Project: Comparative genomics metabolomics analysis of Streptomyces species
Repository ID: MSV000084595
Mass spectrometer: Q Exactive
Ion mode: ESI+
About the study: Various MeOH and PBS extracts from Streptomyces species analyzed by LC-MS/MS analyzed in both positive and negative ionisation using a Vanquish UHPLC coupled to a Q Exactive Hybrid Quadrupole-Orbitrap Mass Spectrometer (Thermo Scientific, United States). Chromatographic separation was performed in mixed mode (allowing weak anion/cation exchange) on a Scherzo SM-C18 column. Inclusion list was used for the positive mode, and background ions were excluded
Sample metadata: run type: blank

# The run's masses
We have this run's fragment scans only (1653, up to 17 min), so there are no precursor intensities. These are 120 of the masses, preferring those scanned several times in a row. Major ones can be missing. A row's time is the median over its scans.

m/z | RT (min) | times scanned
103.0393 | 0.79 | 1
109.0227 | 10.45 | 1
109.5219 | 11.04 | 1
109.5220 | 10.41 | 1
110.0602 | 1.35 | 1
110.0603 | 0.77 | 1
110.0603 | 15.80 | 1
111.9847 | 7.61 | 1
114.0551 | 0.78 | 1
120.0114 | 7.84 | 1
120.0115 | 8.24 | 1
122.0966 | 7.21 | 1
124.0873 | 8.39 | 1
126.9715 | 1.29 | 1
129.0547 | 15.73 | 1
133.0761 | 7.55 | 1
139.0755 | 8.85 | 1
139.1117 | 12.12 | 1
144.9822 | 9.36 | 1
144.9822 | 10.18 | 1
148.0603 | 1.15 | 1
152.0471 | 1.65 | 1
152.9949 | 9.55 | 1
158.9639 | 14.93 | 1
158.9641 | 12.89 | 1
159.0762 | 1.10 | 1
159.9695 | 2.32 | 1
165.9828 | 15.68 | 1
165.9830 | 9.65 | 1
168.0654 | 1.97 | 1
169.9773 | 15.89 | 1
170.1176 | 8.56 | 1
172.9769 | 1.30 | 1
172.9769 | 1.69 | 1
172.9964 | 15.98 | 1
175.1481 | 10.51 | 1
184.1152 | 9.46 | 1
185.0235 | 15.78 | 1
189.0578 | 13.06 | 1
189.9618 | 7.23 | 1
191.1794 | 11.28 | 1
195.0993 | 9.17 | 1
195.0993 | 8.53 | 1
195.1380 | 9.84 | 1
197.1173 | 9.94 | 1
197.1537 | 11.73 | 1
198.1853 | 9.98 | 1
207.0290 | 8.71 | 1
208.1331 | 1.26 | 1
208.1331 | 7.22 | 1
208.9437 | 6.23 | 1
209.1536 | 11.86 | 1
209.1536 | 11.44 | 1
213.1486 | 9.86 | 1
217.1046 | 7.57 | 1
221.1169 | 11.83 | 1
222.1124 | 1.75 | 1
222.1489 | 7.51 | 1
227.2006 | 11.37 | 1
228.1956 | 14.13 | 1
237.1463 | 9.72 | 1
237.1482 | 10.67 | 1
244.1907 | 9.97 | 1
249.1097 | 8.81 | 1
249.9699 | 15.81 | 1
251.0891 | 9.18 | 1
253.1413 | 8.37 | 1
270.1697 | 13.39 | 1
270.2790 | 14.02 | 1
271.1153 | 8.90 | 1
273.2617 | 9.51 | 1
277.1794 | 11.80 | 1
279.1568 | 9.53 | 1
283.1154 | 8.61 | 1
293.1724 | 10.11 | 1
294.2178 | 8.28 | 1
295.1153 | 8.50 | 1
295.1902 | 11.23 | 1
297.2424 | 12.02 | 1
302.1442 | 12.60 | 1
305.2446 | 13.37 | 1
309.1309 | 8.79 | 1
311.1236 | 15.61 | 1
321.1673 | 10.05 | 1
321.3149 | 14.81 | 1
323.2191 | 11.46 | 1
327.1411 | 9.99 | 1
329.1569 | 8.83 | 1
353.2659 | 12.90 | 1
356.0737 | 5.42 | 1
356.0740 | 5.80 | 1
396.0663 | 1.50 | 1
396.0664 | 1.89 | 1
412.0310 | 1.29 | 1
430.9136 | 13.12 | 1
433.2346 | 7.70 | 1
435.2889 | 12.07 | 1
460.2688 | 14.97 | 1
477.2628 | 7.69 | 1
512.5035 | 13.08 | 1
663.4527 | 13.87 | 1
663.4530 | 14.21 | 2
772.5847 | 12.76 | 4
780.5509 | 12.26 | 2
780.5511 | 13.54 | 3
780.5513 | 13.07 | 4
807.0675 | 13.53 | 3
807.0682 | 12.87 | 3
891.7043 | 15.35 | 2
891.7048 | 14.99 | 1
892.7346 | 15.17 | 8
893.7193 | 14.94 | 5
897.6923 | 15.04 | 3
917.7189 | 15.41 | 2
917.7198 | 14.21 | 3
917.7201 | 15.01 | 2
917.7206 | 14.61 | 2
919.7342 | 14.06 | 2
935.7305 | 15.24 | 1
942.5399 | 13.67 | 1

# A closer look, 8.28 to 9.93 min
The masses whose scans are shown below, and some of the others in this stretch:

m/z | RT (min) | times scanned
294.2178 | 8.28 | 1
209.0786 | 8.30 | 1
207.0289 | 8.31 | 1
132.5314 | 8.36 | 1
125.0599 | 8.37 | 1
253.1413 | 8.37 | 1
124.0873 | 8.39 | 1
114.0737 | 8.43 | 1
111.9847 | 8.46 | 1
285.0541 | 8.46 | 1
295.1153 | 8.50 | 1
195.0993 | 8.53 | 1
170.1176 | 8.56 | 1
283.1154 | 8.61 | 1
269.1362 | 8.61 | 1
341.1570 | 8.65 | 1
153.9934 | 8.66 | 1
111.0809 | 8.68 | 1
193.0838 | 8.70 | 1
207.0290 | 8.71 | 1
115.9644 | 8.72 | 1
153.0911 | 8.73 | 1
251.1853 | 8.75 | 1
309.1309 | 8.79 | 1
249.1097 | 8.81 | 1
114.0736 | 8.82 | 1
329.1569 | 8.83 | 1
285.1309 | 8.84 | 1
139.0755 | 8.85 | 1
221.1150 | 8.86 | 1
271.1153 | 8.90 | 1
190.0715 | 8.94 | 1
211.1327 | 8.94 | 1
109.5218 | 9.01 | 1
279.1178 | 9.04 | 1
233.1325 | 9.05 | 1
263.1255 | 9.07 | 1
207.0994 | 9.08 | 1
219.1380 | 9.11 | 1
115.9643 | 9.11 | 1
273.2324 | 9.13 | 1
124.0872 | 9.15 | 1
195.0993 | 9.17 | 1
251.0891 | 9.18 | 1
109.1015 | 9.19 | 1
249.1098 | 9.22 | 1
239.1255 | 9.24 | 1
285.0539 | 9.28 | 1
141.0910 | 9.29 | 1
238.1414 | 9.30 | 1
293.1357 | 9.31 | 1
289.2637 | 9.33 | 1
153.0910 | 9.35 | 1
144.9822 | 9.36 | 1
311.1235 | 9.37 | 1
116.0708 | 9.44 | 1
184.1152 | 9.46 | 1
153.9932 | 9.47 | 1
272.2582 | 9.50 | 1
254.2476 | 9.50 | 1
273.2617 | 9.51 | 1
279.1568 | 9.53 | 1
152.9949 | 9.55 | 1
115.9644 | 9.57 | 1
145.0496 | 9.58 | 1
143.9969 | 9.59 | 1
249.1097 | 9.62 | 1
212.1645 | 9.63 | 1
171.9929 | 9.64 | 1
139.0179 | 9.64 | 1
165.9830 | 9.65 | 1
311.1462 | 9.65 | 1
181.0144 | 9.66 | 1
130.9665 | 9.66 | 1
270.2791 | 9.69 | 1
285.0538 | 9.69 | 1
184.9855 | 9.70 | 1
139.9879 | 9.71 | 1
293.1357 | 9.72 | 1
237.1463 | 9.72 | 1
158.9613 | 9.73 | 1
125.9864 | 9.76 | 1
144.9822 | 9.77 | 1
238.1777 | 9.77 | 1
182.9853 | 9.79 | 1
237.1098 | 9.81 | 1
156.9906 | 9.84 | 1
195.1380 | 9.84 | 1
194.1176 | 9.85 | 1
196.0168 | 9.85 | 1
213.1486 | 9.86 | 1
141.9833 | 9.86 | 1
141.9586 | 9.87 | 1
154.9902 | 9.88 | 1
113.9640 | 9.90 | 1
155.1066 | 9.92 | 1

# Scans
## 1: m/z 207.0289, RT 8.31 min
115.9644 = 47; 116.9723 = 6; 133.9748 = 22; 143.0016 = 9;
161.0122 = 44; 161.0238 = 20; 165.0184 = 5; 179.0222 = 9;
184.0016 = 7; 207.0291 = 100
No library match. No formula scored well. Mass differences fit C2H2O to 165.0184, CH2O2 to 161.0238.

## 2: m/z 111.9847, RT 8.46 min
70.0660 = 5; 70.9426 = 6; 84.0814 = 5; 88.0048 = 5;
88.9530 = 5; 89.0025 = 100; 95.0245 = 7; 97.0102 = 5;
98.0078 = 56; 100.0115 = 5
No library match. No formula scored well.

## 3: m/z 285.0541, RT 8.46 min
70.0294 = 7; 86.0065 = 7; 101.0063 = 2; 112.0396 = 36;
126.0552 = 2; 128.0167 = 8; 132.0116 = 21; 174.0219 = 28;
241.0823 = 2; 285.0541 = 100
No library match. No formula scored well. Low-mass fragments fit 126.0552 C6H8NO2+, 112.0396 C5H6NO2+, 70.0294 C3H4NO+.

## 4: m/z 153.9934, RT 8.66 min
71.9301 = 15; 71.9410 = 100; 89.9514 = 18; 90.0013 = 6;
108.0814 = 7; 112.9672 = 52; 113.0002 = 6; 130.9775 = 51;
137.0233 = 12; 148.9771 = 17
Reads as inorganic or metal-containing ion.

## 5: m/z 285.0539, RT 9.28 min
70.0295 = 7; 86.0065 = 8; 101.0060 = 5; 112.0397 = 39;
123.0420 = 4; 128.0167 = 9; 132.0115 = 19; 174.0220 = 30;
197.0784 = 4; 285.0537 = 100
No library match. No formula scored well. Low-mass fragments fit 112.0397 C5H6NO2+, 70.0295 C3H4NO+.

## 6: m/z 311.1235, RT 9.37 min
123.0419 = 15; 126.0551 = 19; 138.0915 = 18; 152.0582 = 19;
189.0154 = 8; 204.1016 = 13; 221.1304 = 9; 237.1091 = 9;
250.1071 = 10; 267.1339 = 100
Best ion formula, uncertain: C14H19N2O6+. This spectrum alone may not be enough to confirm it.

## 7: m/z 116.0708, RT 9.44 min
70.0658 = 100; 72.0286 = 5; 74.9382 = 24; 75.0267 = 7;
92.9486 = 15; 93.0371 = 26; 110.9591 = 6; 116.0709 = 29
[M+H]+ of C5H9NO2, probably Proline, O=C(O)C1CCCN1.
Annotated peaks: m/z 70.0658 C4H8N+ pyrrolinium (proline/pyrrolidine immonium); m/z 116.0709 C5H10NO2+ (precursor)
Possible structures for C5H9NO2 [M+H]+ (probability): Proline, O=C(O)C1CCCN1 (80%); other (20%)

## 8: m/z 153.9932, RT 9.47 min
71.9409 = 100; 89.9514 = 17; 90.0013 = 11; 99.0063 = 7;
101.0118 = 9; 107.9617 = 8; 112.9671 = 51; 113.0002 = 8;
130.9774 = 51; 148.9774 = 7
Reads as inorganic or metal-containing ion.

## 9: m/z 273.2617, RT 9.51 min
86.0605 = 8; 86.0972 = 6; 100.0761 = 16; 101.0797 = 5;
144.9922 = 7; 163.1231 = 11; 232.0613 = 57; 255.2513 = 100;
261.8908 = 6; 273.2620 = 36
Best ion formula, uncertain: C16H34NO2+. What was isolated is the M+1 isotope of that ion.

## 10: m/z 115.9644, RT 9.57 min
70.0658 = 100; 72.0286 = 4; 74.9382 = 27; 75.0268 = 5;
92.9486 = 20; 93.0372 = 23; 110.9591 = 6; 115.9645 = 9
Reads as inorganic or metal-containing ion.

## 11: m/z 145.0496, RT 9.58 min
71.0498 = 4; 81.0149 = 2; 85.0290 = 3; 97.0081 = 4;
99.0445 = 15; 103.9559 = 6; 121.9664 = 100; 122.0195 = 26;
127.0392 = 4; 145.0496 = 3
The ion is C6H9O4+. Much of the strong signal is not assigned to this ion.

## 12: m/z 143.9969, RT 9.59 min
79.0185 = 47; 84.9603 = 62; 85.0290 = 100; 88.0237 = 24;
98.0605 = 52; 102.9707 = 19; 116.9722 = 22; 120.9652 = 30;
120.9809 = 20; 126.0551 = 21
Reads as inorganic or metal-containing ion. This scan alone may not settle the call.

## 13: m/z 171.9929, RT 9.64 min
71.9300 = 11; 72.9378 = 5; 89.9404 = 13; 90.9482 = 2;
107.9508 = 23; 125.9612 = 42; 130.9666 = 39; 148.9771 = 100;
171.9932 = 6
Reads as inorganic or metal-containing ion.

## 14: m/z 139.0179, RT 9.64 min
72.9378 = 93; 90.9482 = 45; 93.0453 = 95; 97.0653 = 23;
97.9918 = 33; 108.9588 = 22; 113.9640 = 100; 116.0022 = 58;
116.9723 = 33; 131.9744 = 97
Reads as inorganic or metal-containing ion. This scan alone may not settle the call.

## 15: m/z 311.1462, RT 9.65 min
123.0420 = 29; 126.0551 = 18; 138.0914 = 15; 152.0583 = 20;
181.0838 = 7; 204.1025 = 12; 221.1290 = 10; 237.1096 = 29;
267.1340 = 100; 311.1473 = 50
Best ion formula, uncertain: C14H24NaO6+. This scan alone may not settle the call. Much of the strong signal is not assigned to this ion.

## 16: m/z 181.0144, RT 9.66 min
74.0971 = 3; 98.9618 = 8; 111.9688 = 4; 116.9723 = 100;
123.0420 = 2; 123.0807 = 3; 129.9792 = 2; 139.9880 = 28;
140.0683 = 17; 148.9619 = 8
Reads as inorganic or metal-containing ion.

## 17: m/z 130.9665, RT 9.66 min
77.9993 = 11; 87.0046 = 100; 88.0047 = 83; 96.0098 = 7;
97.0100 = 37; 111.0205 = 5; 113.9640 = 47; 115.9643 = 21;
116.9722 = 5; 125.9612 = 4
Reads as iron adduct ion (FeC2H5NO2+).

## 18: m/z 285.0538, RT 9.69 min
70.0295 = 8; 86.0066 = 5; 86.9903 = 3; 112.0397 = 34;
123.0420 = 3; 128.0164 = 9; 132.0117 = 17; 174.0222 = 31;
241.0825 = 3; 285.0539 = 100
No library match. No formula scored well. Low-mass fragments fit 112.0397 C5H6NO2+, 70.0295 C3H4NO+.

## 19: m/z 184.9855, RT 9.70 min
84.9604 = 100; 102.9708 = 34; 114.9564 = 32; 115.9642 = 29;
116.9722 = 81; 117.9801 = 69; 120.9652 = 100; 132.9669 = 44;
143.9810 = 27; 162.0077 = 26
Reads as inorganic or metal-containing ion.

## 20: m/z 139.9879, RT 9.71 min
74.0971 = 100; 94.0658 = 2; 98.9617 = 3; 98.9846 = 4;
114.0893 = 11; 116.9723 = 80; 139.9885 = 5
Reads as inorganic or metal-containing ion. This scan alone may not settle the call.

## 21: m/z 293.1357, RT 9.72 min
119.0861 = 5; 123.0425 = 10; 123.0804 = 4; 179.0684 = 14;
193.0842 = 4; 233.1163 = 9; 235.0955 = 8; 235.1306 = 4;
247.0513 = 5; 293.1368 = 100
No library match. No formula scored well. Mass differences fit C2H4O2 to 233.1163. Low-mass fragments fit 119.0861 C9H11+.

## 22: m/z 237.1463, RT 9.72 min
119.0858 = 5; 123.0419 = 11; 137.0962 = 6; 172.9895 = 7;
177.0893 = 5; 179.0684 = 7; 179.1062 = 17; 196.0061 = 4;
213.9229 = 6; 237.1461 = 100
Best ion formula, uncertain: C12H22NaO3+. This ion alone may not settle the call.
Annotated peaks: m/z 119.0858 C9H11+; m/z 123.0419 C5H8NaO2+; m/z 137.0962 C9H13O+; m/z 177.0893 C9H14NaO2+; m/z 179.0684 C8H12NaO3+; m/z 237.1461 C12H22NaO3+ (precursor)

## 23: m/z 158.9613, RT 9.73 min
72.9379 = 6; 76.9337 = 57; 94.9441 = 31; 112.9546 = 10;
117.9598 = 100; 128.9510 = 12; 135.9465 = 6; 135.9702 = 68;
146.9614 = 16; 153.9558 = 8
Reads as salt cluster ion.

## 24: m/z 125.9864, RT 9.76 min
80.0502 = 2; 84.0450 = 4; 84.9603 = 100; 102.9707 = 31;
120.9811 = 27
Reads as calcium adduct ion (CaC3H4NO2+).

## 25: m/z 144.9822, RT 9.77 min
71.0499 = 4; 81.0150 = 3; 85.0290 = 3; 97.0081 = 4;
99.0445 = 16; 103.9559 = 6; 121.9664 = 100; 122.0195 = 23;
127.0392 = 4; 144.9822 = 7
Reads as inorganic or metal-containing ion.

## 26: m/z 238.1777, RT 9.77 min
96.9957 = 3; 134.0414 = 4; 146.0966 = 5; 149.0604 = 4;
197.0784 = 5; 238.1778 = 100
Best ion formula, uncertain: C12H25NNaO2+. This ion alone may not settle the call.

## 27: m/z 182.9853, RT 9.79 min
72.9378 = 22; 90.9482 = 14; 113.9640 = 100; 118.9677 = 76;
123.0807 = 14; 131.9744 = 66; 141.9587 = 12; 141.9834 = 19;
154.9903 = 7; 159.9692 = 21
Reads as inorganic or metal-containing ion.

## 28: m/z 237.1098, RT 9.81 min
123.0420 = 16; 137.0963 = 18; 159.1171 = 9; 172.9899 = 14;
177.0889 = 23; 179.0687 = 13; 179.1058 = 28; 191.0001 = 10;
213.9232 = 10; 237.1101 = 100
Ion C11H18NaO4+, likely [M+Na]+ of C11H18O4; structure open.
Annotated peaks: m/z 123.0420 C5H8NaO2+; m/z 137.0963 C9H13O+; m/z 177.0889 C9H14NaO2+; m/z 179.0687 C8H12NaO3+; m/z 179.1058 C9H16NaO2+; m/z 237.1101 C11H18NaO4+ (precursor)

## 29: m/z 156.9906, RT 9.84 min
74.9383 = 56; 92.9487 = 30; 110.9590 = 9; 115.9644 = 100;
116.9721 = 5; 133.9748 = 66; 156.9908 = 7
Reads as inorganic or metal-containing ion.

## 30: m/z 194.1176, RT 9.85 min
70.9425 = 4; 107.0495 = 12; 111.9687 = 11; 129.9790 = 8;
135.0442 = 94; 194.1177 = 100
Tentatively (4-carboxyphenyl)methyl-trimethylazanium, C[N+](C)(C)Cc1ccc(C(=O)O)cc1 or a related isomer (C11H16NO2, [M]+).
Annotated peaks: m/z 107.0495 C7H7O+; m/z 135.0442 C8H7O2+; m/z 194.1177 C11H16NO2+ (precursor)
Possible structures for C11H16NO2 [M]+ (probability): (4-carboxyphenyl)methyl-trimethylazanium, C[N+](C)(C)Cc1ccc(C(=O)O)cc1 (49%); (3-carboxyphenyl)methyl-trimethylazanium, C[N+](C)(C)Cc1cccc(C(=O)O)c1 (6%); other (45%)

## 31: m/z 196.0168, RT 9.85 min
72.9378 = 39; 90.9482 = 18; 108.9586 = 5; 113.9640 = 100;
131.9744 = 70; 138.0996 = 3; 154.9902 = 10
Reads as inorganic or metal-containing ion.

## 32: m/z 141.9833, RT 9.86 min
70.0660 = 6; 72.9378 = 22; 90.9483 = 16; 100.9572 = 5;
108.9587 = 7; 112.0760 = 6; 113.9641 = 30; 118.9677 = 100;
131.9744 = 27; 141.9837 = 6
Reads as chromium adduct ion (CrC2H6N2O2+).

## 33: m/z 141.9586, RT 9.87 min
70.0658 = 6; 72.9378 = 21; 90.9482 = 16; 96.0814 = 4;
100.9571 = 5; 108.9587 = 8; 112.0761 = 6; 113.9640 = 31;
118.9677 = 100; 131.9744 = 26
Reads as chromium adduct ion (CrC2H4NO3+).

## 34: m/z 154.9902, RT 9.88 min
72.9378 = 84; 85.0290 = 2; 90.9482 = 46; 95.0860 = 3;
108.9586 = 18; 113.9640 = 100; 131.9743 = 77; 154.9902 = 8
Reads as inorganic or metal-containing ion.

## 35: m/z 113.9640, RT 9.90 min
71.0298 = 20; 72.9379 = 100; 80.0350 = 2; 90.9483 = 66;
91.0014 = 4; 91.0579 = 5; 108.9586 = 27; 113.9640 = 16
Reads as iron adduct ion (FeC2H4NO+).

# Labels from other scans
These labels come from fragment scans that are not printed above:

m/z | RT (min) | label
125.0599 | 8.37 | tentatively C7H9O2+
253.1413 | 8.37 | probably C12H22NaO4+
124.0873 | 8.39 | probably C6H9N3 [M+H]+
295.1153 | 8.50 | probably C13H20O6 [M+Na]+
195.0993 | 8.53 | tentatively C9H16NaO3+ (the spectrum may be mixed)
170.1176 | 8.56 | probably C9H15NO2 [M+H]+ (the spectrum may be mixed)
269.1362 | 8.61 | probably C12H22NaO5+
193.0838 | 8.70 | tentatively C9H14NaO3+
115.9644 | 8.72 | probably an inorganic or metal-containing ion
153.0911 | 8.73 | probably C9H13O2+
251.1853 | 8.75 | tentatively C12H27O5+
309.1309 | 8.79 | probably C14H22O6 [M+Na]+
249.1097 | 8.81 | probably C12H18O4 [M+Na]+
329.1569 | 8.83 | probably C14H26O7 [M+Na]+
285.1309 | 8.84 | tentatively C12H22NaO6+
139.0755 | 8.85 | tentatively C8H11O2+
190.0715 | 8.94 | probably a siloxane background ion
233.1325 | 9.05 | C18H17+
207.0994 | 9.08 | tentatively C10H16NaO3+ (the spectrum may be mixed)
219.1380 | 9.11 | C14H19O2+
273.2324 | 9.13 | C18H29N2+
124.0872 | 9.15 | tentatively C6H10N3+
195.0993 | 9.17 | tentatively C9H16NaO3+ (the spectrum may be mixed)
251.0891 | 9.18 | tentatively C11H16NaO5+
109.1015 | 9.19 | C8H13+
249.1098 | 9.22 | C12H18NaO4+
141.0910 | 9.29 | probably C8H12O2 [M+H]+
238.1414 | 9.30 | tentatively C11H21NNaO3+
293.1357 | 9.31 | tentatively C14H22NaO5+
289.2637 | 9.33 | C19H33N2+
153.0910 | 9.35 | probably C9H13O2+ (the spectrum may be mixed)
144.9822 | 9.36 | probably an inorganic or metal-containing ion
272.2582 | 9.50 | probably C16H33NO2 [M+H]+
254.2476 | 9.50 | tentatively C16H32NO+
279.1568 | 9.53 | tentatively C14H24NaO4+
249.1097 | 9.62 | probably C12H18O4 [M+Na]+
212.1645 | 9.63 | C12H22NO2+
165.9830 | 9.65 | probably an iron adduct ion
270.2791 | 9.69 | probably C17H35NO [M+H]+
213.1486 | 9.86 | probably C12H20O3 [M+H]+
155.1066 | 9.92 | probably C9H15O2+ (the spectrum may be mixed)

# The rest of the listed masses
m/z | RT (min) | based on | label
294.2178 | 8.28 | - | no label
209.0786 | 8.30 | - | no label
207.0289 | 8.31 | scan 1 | no label
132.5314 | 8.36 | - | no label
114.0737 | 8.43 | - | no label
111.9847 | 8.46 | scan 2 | no label
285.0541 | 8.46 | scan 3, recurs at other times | no label (perhaps background, or a peak's tail)
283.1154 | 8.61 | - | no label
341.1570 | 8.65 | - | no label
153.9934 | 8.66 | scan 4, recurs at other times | probably an inorganic or metal-containing ion (perhaps background, or a peak's tail)
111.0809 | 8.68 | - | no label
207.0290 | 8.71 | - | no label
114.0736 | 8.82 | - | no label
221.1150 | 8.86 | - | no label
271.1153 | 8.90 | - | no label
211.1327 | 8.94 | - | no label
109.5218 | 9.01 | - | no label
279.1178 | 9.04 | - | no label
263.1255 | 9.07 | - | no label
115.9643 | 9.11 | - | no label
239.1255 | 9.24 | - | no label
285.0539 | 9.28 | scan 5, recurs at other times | no label (perhaps background, or a peak's tail)
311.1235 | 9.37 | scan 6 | tentatively C14H19N2O6+
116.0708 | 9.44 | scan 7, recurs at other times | likely Proline, C5H9NO2 [M+H]+ (perhaps background, or a peak's tail)
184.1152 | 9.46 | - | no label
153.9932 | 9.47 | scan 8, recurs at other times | probably an inorganic or metal-containing ion (perhaps background, or a peak's tail)
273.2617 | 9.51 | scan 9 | perhaps an isotope peak of C16H34NO2+
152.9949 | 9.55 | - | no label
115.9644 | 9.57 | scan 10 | probably an inorganic or metal-containing ion
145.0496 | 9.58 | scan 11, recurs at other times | probably C6H9O4+ (the spectrum may be mixed) (perhaps background, or a peak's tail)
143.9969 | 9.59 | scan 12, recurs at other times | probably an inorganic or metal-containing ion (perhaps background, or a peak's tail)
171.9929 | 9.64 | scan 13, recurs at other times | probably an inorganic or metal-containing ion (perhaps background, or a peak's tail)
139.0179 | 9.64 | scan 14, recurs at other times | probably an inorganic or metal-containing ion (perhaps background, or a peak's tail)
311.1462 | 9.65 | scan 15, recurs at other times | tentatively C14H24NaO6+ (the spectrum may be mixed) (perhaps background, or a peak's tail)
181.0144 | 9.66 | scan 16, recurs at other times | probably an inorganic or metal-containing ion (perhaps background, or a peak's tail)
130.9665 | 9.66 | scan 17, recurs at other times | probably an iron adduct ion (perhaps background, or a peak's tail)
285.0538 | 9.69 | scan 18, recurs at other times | no label (perhaps background, or a peak's tail)
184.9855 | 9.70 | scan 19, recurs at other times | probably an inorganic or metal-containing ion (perhaps background, or a peak's tail)
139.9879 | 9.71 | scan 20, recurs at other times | probably an inorganic or metal-containing ion (perhaps background, or a peak's tail)
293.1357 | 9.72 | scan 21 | no label
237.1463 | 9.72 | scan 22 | tentatively C12H22NaO3+
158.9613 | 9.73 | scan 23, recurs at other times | probably a salt cluster ion (perhaps background, or a peak's tail)
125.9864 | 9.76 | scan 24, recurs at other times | probably a calcium adduct ion (perhaps background, or a peak's tail)
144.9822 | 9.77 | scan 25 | probably an inorganic or metal-containing ion
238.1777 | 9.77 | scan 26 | tentatively C12H25NNaO2+
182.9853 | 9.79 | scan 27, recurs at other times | probably an inorganic or metal-containing ion (perhaps background, or a peak's tail)
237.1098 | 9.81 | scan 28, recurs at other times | probably C11H18O4 [M+Na]+ (perhaps background, or a peak's tail)
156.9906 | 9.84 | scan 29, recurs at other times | probably an inorganic or metal-containing ion (perhaps background, or a peak's tail)
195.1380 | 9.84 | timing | probably [M+H-H2O]+ of the molecule that gives 213.1486 (C12H20O3)
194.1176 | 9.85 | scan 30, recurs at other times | tentatively (4-carboxyphenyl)methyl-trimethylazanium or an isomer, C11H16NO2 [M]+, usually a lab contaminant (perhaps background, or a peak's tail)
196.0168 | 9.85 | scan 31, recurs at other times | probably an inorganic or metal-containing ion (perhaps background, or a peak's tail)
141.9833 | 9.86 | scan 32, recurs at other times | probably a chromium adduct ion (perhaps background, or a peak's tail)
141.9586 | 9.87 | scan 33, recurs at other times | probably a chromium adduct ion (perhaps background, or a peak's tail)
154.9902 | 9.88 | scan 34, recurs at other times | probably an inorganic or metal-containing ion (perhaps background, or a peak's tail)
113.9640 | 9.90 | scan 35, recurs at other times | probably an iron adduct ion (perhaps background, or a peak's tail)

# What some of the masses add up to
- At 9.86 min, 2 masses probably come from one molecule, C12H20O3: 213.1486 [M+H]+ and 195.1380 [M+H-H2O]+.